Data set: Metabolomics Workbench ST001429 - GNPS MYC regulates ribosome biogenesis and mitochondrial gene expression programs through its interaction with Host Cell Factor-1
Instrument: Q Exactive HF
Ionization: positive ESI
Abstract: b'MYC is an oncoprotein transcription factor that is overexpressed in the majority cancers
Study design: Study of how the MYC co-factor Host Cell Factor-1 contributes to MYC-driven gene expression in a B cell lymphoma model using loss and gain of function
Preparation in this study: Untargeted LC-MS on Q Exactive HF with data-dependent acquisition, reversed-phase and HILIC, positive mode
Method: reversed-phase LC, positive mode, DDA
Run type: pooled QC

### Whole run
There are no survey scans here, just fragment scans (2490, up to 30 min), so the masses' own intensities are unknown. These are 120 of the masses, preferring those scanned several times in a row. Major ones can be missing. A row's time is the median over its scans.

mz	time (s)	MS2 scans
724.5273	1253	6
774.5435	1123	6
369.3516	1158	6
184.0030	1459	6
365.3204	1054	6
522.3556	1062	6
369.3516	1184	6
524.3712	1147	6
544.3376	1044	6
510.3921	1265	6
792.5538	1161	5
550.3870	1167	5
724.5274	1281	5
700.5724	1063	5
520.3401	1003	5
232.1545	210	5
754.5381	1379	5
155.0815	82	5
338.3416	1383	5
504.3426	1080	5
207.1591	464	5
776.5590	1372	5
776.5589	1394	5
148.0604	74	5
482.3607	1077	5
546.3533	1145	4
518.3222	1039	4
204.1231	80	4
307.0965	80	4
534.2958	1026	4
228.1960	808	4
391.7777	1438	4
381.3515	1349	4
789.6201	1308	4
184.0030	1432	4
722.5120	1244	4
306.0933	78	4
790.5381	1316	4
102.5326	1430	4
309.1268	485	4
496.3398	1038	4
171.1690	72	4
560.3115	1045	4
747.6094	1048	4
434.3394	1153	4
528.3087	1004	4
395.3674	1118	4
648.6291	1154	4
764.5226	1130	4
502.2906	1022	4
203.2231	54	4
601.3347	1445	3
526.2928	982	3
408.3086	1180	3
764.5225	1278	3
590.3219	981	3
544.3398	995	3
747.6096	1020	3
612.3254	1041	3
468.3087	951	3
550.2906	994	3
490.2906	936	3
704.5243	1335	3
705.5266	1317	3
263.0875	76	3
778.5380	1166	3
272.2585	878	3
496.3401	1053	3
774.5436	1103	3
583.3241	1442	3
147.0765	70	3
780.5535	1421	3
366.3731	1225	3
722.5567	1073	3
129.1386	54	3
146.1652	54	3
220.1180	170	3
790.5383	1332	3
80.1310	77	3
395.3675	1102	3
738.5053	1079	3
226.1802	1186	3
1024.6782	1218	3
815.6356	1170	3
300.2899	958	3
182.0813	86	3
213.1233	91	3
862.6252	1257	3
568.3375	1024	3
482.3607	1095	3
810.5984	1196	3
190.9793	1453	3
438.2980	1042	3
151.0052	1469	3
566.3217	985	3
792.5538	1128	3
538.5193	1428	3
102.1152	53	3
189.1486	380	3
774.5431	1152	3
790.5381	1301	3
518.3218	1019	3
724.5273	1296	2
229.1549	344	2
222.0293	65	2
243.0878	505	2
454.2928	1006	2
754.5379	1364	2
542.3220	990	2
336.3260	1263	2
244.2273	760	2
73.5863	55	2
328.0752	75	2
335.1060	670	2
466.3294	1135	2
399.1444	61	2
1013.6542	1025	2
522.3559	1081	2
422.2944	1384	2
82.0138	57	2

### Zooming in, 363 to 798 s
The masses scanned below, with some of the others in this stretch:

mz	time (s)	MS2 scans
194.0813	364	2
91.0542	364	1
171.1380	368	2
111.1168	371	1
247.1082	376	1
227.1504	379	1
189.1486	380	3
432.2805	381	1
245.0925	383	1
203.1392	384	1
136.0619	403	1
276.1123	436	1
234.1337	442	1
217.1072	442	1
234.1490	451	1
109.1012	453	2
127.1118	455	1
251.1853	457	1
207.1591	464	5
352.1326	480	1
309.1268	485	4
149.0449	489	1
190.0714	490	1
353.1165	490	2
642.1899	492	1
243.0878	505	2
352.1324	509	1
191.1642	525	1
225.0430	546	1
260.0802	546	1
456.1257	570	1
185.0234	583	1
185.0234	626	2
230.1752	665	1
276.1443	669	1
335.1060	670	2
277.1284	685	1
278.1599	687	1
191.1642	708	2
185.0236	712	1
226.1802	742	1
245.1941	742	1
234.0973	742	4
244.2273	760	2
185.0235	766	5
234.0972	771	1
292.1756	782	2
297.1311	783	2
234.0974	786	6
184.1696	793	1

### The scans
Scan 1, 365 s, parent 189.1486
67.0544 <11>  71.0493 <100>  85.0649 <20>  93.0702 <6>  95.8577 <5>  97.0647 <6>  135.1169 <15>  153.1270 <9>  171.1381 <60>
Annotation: Fragment formulas: 171.1381 C10H19O2+, 153.1270 C10H17O+, 135.1169 C10H15+, 85.0649 C5H9O+, 71.0493 C4H7O+, 67.0544 C5H7+. Ion C10H21O3+, likely [M+H]+ of C10H20O3; structure open. Estimated probability 0.94.

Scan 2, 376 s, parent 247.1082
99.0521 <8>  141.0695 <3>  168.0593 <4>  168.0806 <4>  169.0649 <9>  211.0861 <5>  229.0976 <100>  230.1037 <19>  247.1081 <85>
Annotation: Mass differences fit H2O to 229.0976. Ion C13H15N2O3+, likely [M+H]+ of C13H14N2O3; structure open. Estimated probability 0.89.

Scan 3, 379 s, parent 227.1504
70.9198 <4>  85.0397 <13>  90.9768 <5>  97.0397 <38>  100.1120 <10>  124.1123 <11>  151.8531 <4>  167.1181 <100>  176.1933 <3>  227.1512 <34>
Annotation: Peaks explained: 167.1181 C9H15N2O+, 124.1123 C8H14N+, 100.1120 C6H14N+, 97.0397 C4H5N2O+, 85.0397 C3H5N2O+. Ion C10H19N4O2+, likely [M+H]+ of C10H18N4O2; structure open. Estimated probability 0.96.
Structure candidates for C10H18N4O2 [M+H]+, most likely first: 0.16 CCCCCC1NC(=O)NC2NC(=O)NC12 (in silico); 0.05 CCCCCC12NC(=O)NC1(C)NC(=O)N2; 0.79 something else

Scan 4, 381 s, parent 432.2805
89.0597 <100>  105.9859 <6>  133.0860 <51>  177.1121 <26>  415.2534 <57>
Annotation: Mass differences fit NH3 to 415.2534. Assigned product ions: 415.2534 C18H39O10+, 89.0597 C4H9O2+. [M+NH4]+ of C18H38O10, probably Nonaethylene glycol, OCCOCCOCCOCCOCCOCCOCCOCCOCCO. Estimated probability 0.87. Likely class: Organooxygen compounds.
Structure candidates for C18H38O10 [M+NH4]+, most likely first: 0.87 Nonaethylene glycol, OCCOCCOCCOCCOCCOCCOCCOCCOCCO; 0.13 something else

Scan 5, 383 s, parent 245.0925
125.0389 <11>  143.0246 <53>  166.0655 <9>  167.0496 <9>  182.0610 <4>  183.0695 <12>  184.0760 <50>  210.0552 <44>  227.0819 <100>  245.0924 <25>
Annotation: Assigned ions: 227.0819 C13H11N2O2+, 184.0760 C12H10NO+. Formula only (level 4): C13H12N2O3, [M+H]+.

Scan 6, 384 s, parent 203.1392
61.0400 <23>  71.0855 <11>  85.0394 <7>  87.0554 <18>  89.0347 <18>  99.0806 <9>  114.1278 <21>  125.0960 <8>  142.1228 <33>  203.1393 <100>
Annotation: Assigned ions: 142.1228 C8H16NO+, 114.1278 C7H16N+, 87.0554 C3H7N2O+. The ion is C9H19N2O3+. Estimated probability 1.00.

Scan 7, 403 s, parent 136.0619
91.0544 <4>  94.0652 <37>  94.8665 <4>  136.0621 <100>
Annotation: Ion formula probably C5H6N5+.

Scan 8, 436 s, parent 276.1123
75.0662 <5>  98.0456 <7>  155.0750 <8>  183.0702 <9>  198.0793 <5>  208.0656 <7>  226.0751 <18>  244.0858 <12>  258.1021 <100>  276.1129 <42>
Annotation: Likely metal adduct ion. Estimated probability 0.51.

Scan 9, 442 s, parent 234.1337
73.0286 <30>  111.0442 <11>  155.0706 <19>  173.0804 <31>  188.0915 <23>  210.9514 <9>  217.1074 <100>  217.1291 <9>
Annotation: Fragments: 217.1074 C10H17O5+, 173.0804 C8H13O4+. The ion is C10H20NO5+. Estimated probability 1.00.

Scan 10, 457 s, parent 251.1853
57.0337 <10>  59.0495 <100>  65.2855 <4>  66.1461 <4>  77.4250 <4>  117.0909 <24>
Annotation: Fragments: 117.0909 C6H13O2+, 59.0495 C3H7O+, 57.0337 C3H5O+. Tentatively Tetrapropylene glycol, CC(O)COC(C)COC(C)COC(C)CO (C12H26O5, [M+H]+). Estimated probability 0.54.
Structure candidates for C12H26O5 [M+H]+, most likely first: 0.54 Tetrapropylene glycol, CC(O)COC(C)COC(C)COC(C)CO; 0.07 CC(O)COCC(C)OC(C)COCC(C)O; 0.06 1-[2-[2-(2-hydroxypropoxy)propoxy]propoxy]propan-2-ol, CC(O)COCC(C)OCC(C)OCC(C)O; 0.04 3-[3-[3-(3-hydroxypropoxy)propoxy]propoxy]propan-1-ol, OCCCOCCCOCCCOCCCO; 0.29 something else

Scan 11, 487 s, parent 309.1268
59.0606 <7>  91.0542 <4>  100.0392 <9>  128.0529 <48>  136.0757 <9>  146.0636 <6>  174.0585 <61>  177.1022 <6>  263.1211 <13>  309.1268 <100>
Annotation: Fragments: 263.1211 C14H19N2OS+, 174.0585 C7H12NO2S+, 136.0757 C8H10NO+, 128.0529 C6H10NS+. The ion is C15H21N2O3S+. Estimated probability 1.00.

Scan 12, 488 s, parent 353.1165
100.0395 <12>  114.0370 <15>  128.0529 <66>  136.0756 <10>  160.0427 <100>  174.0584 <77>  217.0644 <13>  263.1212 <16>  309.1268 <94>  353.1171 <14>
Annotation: Mass differences fit CO2 to 309.1268. Assigned ions: 309.1268 C15H21N2O3S+, 174.0584 C7H12NO2S+, 160.0427 C6H10NO2S+. [M+H]+ of C16H20N2O5S, probably Benzylpenicilloic acid, CC1(C)SC(C(NC(=O)Cc2ccccc2)C(=O)O)NC1C(=O)O. Estimated probability 0.70.
Structure candidates for C16H20N2O5S [M+H]+, most likely first: 0.70 Benzylpenicilloic acid, CC1(C)SC(C(NC(=O)Cc2ccccc2)C(=O)O)NC1C(=O)O; 0.07 CC1(C)C(C(=O)O)N2C(=O)C(NC(=O)Cc3ccccc3)C2[SH]1O; 0.23 something else

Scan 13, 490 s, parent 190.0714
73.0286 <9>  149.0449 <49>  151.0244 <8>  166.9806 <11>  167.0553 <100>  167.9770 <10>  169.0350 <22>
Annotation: Likely siloxane background ion. Estimated probability 0.95.

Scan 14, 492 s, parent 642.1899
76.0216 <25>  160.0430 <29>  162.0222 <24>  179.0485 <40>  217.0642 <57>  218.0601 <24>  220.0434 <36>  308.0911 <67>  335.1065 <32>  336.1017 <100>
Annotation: Fragments: 220.0434 C11H10NO2S+, 160.0430 C6H10NO2S+. Ion C26H36N5O10S2+, likely [M+H]+ of C26H35N5O10S2; structure open. Estimated probability 0.76.

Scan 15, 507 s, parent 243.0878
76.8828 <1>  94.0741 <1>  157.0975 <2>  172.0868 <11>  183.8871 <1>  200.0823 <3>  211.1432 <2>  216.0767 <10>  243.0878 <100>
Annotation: Fragment formulas: 216.0767 C11H10N3O2+, 172.0868 C10H10N3+. [M+H]+ of C12H10N4O2: lumichrome, Cc1cc2nc3[nH]c(=O)[nH]c(=O)c3nc2cc1C. Estimated probability 0.91.
Structure candidates for C12H10N4O2 [M+H]+, most likely first: 0.91 lumichrome, Cc1cc2nc3[nH]c(=O)[nH]c(=O)c3nc2cc1C; 0.09 something else

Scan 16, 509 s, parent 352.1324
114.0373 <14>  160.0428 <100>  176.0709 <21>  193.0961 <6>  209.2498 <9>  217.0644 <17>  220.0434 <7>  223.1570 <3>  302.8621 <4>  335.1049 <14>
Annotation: Peaks explained: 220.0434 C11H10NO2S+, 217.0644 C8H13N2O3S+, 176.0709 C10H10NO2+, 160.0428 C6H10NO2S+, 114.0373 C5H8NS+. The ion is C16H22N3O4S+. Estimated probability 1.00.

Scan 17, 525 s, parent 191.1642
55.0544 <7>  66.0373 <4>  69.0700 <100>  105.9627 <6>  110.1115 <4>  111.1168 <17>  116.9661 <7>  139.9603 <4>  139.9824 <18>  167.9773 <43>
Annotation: Fragment formulas: 111.1168 C8H15+, 69.0700 C5H9+, 55.0544 C4H7+. Ion C10H23O3+, likely [M+H]+ of C10H22O3; structure open. Estimated probability 0.81.
Structure candidates for C10H22O3 [M+H]+, most likely first: 0.18 8-(2-hydroxyethoxy)octan-1-ol, OCCCCCCCCOCCO; 0.82 something else

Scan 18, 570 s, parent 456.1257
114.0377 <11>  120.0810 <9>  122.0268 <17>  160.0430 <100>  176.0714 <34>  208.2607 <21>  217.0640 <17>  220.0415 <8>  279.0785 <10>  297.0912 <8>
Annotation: [M+H]+ of C19H25N3O6S2; a weak lead is benzylpenicilloyl-cysteine, CC1(C)SC(C(NC(=O)Cc2ccccc2)C(=O)NC(CS)C(=O)O)NC1C(=O)O or something close to it. Estimated probability 0.58.

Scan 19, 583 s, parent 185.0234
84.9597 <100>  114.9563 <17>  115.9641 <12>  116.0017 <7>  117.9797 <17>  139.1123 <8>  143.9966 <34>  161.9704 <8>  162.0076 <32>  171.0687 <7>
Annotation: Likely inorganic or metal-containing ion. Estimated probability 0.80.

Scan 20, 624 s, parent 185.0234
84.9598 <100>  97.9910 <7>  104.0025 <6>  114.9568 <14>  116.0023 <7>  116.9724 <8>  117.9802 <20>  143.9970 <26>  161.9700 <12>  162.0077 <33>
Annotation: Reads as calcium adduct ion (CaC5H9N2O3+). Estimated probability 0.93.

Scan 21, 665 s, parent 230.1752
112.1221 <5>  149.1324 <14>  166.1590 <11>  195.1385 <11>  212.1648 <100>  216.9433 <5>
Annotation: Assigned ions: 212.1648 C12H22NO2+, 195.1385 C12H19O2+, 149.1324 C11H17+. The ion is C12H24NO3+. Estimated probability 1.00.

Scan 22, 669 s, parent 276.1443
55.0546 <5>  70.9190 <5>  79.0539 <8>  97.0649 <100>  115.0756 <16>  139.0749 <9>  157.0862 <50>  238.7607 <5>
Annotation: Assigned product ions: 157.0862 C8H13O3+, 139.0749 C8H11O2+, 115.0756 C6H11O2+, 97.0649 C6H9O+, 79.0539 C6H7+, 55.0546 C4H7+. Ion C12H22NO6+, likely [M+NH4]+ of C12H18O6; structure open. Estimated probability 0.97. Likely class: Carboxylic acids and derivatives.

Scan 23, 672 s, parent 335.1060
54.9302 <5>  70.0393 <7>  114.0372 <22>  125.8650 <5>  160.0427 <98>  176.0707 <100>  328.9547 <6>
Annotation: Fragment formulas: 176.0707 C10H10NO2+, 160.0427 C6H10NO2S+, 114.0372 C5H8NS+. [M+H]+ of C16H18N2O4S: Penicillin G, CC1(C)SC2C(NC(=O)Cc3ccccc3)C(=O)N2C1C(=O)O, or an isomer much like it. Estimated probability 0.90.

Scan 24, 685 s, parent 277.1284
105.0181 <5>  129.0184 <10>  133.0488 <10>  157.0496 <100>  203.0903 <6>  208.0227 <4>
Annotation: Peaks explained: 157.0496 C7H9O4+, 133.0488 C5H9O4+. [M+H]+, C12H20O7, CCOC(=O)CC(O)(CC(=O)OCC)C(=O)OCC, Triethyl citrate [level 2]

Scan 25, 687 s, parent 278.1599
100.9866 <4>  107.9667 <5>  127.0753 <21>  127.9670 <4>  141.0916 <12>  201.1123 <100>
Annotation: Fragment formulas: 201.1123 C10H17O4+, 127.0753 C7H11O2+. Ion C12H24NO6+, likely [M+NH4]+ of C12H20O6; structure open. Estimated probability 0.97.

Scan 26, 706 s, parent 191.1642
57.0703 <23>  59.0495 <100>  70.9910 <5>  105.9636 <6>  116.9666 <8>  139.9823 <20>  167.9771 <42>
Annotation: Peaks explained: 59.0495 C3H7O+, 57.0703 C4H9+. Ion C10H23O3+, likely [M+H]+ of C10H22O3; structure open. Estimated probability 0.98.
Structure candidates for C10H22O3 [M+H]+, most likely first: 0.21 1-(1-butoxypropan-2-yloxy)propan-2-ol, CCCCOCC(C)OCC(C)O; 0.05 3-(3-butoxypropoxy)propan-1-ol, CCCCOCCCOCCCO (in silico); 0.04 2-(2-butoxypropoxy)propan-1-ol, CCCCOC(C)COC(C)CO; 0.70 something else

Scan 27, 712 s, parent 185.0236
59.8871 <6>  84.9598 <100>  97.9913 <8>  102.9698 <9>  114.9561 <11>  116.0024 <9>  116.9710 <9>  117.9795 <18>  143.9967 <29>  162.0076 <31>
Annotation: Reads as calcium adduct ion (CaC5H9N2O3+). Estimated probability 0.93.

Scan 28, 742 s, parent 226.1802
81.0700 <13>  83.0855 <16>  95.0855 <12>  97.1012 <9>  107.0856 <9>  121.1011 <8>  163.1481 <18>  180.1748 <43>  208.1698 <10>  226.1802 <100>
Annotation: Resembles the [M+H-H2O]+ spectrum of FA 13:1;O2 (m/z 227.1642); the precursor differs by +HN -O. 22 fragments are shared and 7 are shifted. That gives C13H24NO2+. Treat the relationship as a lead only.

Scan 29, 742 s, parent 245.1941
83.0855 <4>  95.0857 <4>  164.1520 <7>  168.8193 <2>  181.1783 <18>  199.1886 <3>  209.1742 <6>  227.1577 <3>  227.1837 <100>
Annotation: Mass differences fit H2O to 227.1837, CH2O2 + H2O to 181.1783. Ion formula probably C13H26NO3+. The selected precursor is its M+1 isotope peak.

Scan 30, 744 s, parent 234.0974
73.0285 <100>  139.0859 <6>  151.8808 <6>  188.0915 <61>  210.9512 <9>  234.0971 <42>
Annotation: Peaks explained: 188.0915 C8H14NO4+, 73.0285 C3H5O2+. The ion is C9H16NO6+. Estimated probability 0.97.
Structure candidates for C9H15NO6 [M+H]+, most likely first: 0.07 2-[bis(2-formyloxyethyl)amino]ethyl formate, O=COCCN(CCOC=O)CCOC=O; 0.07 3-[bis(2-carboxyethyl)amino]propanoic acid, O=C(O)CCN(CCC(=O)O)CCC(=O)O; 0.86 something else

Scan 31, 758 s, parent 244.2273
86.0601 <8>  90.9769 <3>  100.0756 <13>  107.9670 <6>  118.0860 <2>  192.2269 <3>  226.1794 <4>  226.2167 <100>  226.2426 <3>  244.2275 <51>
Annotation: Ion C14H30NO2+, likely [M+H]+ of C14H29NO2; structure open. Estimated probability 0.93.

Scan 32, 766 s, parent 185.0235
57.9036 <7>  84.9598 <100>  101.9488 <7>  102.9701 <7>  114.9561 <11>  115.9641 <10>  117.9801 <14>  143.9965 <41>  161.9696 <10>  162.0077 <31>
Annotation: Reads as calcium adduct ion (CaC5H9N2O3+). Estimated probability 0.93.

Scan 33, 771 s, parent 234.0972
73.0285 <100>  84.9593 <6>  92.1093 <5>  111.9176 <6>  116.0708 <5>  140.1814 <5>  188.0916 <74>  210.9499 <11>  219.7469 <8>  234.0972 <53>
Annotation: Assigned ions: 188.0916 C8H14NO4+, 116.0708 C5H10NO2+, 73.0285 C3H5O2+. The ion is C9H16NO6+. Estimated probability 0.99.
Structure candidates for C9H15NO6 [M+H]+, most likely first: 0.42 2-[bis(2-formyloxyethyl)amino]ethyl formate, O=COCCN(CCOC=O)CCOC=O; 0.05 3-[bis(2-formyloxyethyl)amino]propanoic acid, O=COCCN(CCOC=O)CCC(=O)O; 0.04 3-[bis(2-carboxyethyl)amino]propanoic acid, O=C(O)CCN(CCC(=O)O)CCC(=O)O; 0.49 something else

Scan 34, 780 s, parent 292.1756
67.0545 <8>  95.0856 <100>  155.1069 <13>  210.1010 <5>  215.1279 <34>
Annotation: Fragment formulas: 215.1279 C11H19O4+, 95.0856 C7H11+. Ion C13H26NO6+, likely [M+NH4]+ of C13H22O6; structure open. Estimated probability 0.99. Likely class: Carboxylic acids and derivatives.

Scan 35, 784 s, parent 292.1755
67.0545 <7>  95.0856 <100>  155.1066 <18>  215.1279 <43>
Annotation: The ion is C13H26NO6+. Estimated probability 1.00.

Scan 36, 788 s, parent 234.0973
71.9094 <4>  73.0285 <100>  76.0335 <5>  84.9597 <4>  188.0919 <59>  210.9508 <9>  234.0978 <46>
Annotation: Assigned product ions: 188.0919 C8H14NO4+, 73.0285 C3H5O2+. The ion is C9H16NO6+. Estimated probability 0.97. Likely class: Carboxylic acids and derivatives.
Structure candidates for C9H15NO6 [M+H]+, most likely first: 0.07 2-[bis(2-formyloxyethyl)amino]ethyl formate, O=COCCN(CCOC=O)CCOC=O; 0.07 3-[bis(2-carboxyethyl)amino]propanoic acid, O=C(O)CCN(CCC(=O)O)CCC(=O)O; 0.86 something else

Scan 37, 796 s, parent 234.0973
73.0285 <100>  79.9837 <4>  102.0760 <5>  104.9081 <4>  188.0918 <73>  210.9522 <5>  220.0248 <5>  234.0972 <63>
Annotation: Ion C9H16NO6+, likely [M+H]+ of C9H15NO6; structure open. Estimated probability 0.73.

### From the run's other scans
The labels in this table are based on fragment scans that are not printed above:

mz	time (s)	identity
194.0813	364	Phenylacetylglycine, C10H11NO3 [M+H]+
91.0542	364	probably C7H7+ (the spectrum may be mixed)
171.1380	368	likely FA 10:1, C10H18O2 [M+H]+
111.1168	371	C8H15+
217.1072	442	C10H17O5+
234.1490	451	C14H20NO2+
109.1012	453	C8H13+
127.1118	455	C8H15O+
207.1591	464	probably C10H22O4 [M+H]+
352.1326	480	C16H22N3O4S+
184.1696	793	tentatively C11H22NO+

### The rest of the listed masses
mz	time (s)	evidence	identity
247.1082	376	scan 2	probably C13H14N2O3 [M+H]+
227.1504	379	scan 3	probably C10H18N4O2 [M+H]+
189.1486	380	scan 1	probably C10H20O3 [M+H]+
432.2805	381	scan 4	likely Nonaethylene glycol, C18H38O10 [M+NH4]+, usually a lab contaminant
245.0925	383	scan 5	probably C13H12N2O3 [M+H]+
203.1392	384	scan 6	C9H19N2O3+
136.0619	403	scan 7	tentatively C5H6N5+
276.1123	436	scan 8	probably a metal adduct ion
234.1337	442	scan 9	C10H20NO5+
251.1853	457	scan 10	tentatively Tetrapropylene glycol, C12H26O5 [M+H]+, usually a lab contaminant
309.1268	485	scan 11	C15H21N2O3S+
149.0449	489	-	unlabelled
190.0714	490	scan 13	probably a siloxane background ion
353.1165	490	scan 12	likely Benzylpenicilloic acid, C16H20N2O5S [M+H]+
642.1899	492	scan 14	probably C26H35N5O10S2 [M+H]+
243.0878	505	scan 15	lumichrome, C12H10N4O2 [M+H]+
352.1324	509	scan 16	C16H22N3O4S+
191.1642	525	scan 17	probably C10H22O3 [M+H]+
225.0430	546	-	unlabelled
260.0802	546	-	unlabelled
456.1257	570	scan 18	tentatively benzylpenicilloyl-cysteine or an isomer, C19H25N3O6S2 [M+H]+
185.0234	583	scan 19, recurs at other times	probably an inorganic or metal-containing ion (perhaps background, or a peak's tail)
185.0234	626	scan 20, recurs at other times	probably a calcium adduct ion (perhaps background, or a peak's tail)
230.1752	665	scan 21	C12H24NO3+
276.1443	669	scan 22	probably C12H18O6 [M+NH4]+
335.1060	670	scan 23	Penicillin G or an isomer, C16H18N2O4S [M+H]+
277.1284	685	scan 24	putatively Triethyl citrate, C12H20O7 [M+H]+, usually a lab contaminant
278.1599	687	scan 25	probably C12H20O6 [M+NH4]+
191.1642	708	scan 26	probably C10H22O3 [M+H]+
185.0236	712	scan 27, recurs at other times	probably a calcium adduct ion (perhaps background, or a peak's tail)
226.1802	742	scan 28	C13H24NO2+
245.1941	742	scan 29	perhaps an isotope peak of C13H26NO3+
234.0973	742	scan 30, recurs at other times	C9H16NO6+ (perhaps background, or a peak's tail)
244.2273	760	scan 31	probably C14H29NO2 [M+H]+
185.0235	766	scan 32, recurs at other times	probably a calcium adduct ion (perhaps background, or a peak's tail)
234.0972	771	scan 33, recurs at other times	C9H16NO6+ (perhaps background, or a peak's tail)
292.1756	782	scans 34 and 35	probably C13H22O6 [M+NH4]+
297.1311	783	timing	probably [M+Na]+ of the molecule that gives 292.1756 (C13H22O6)
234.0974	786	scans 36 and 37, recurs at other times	probably C9H15NO6 [M+H]+ (perhaps background, or a peak's tail)

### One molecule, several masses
- At 782 s, 2 masses probably come from one molecule, C13H22O6: 292.1756 [M+NH4]+ and 297.1311 [M+Na]+.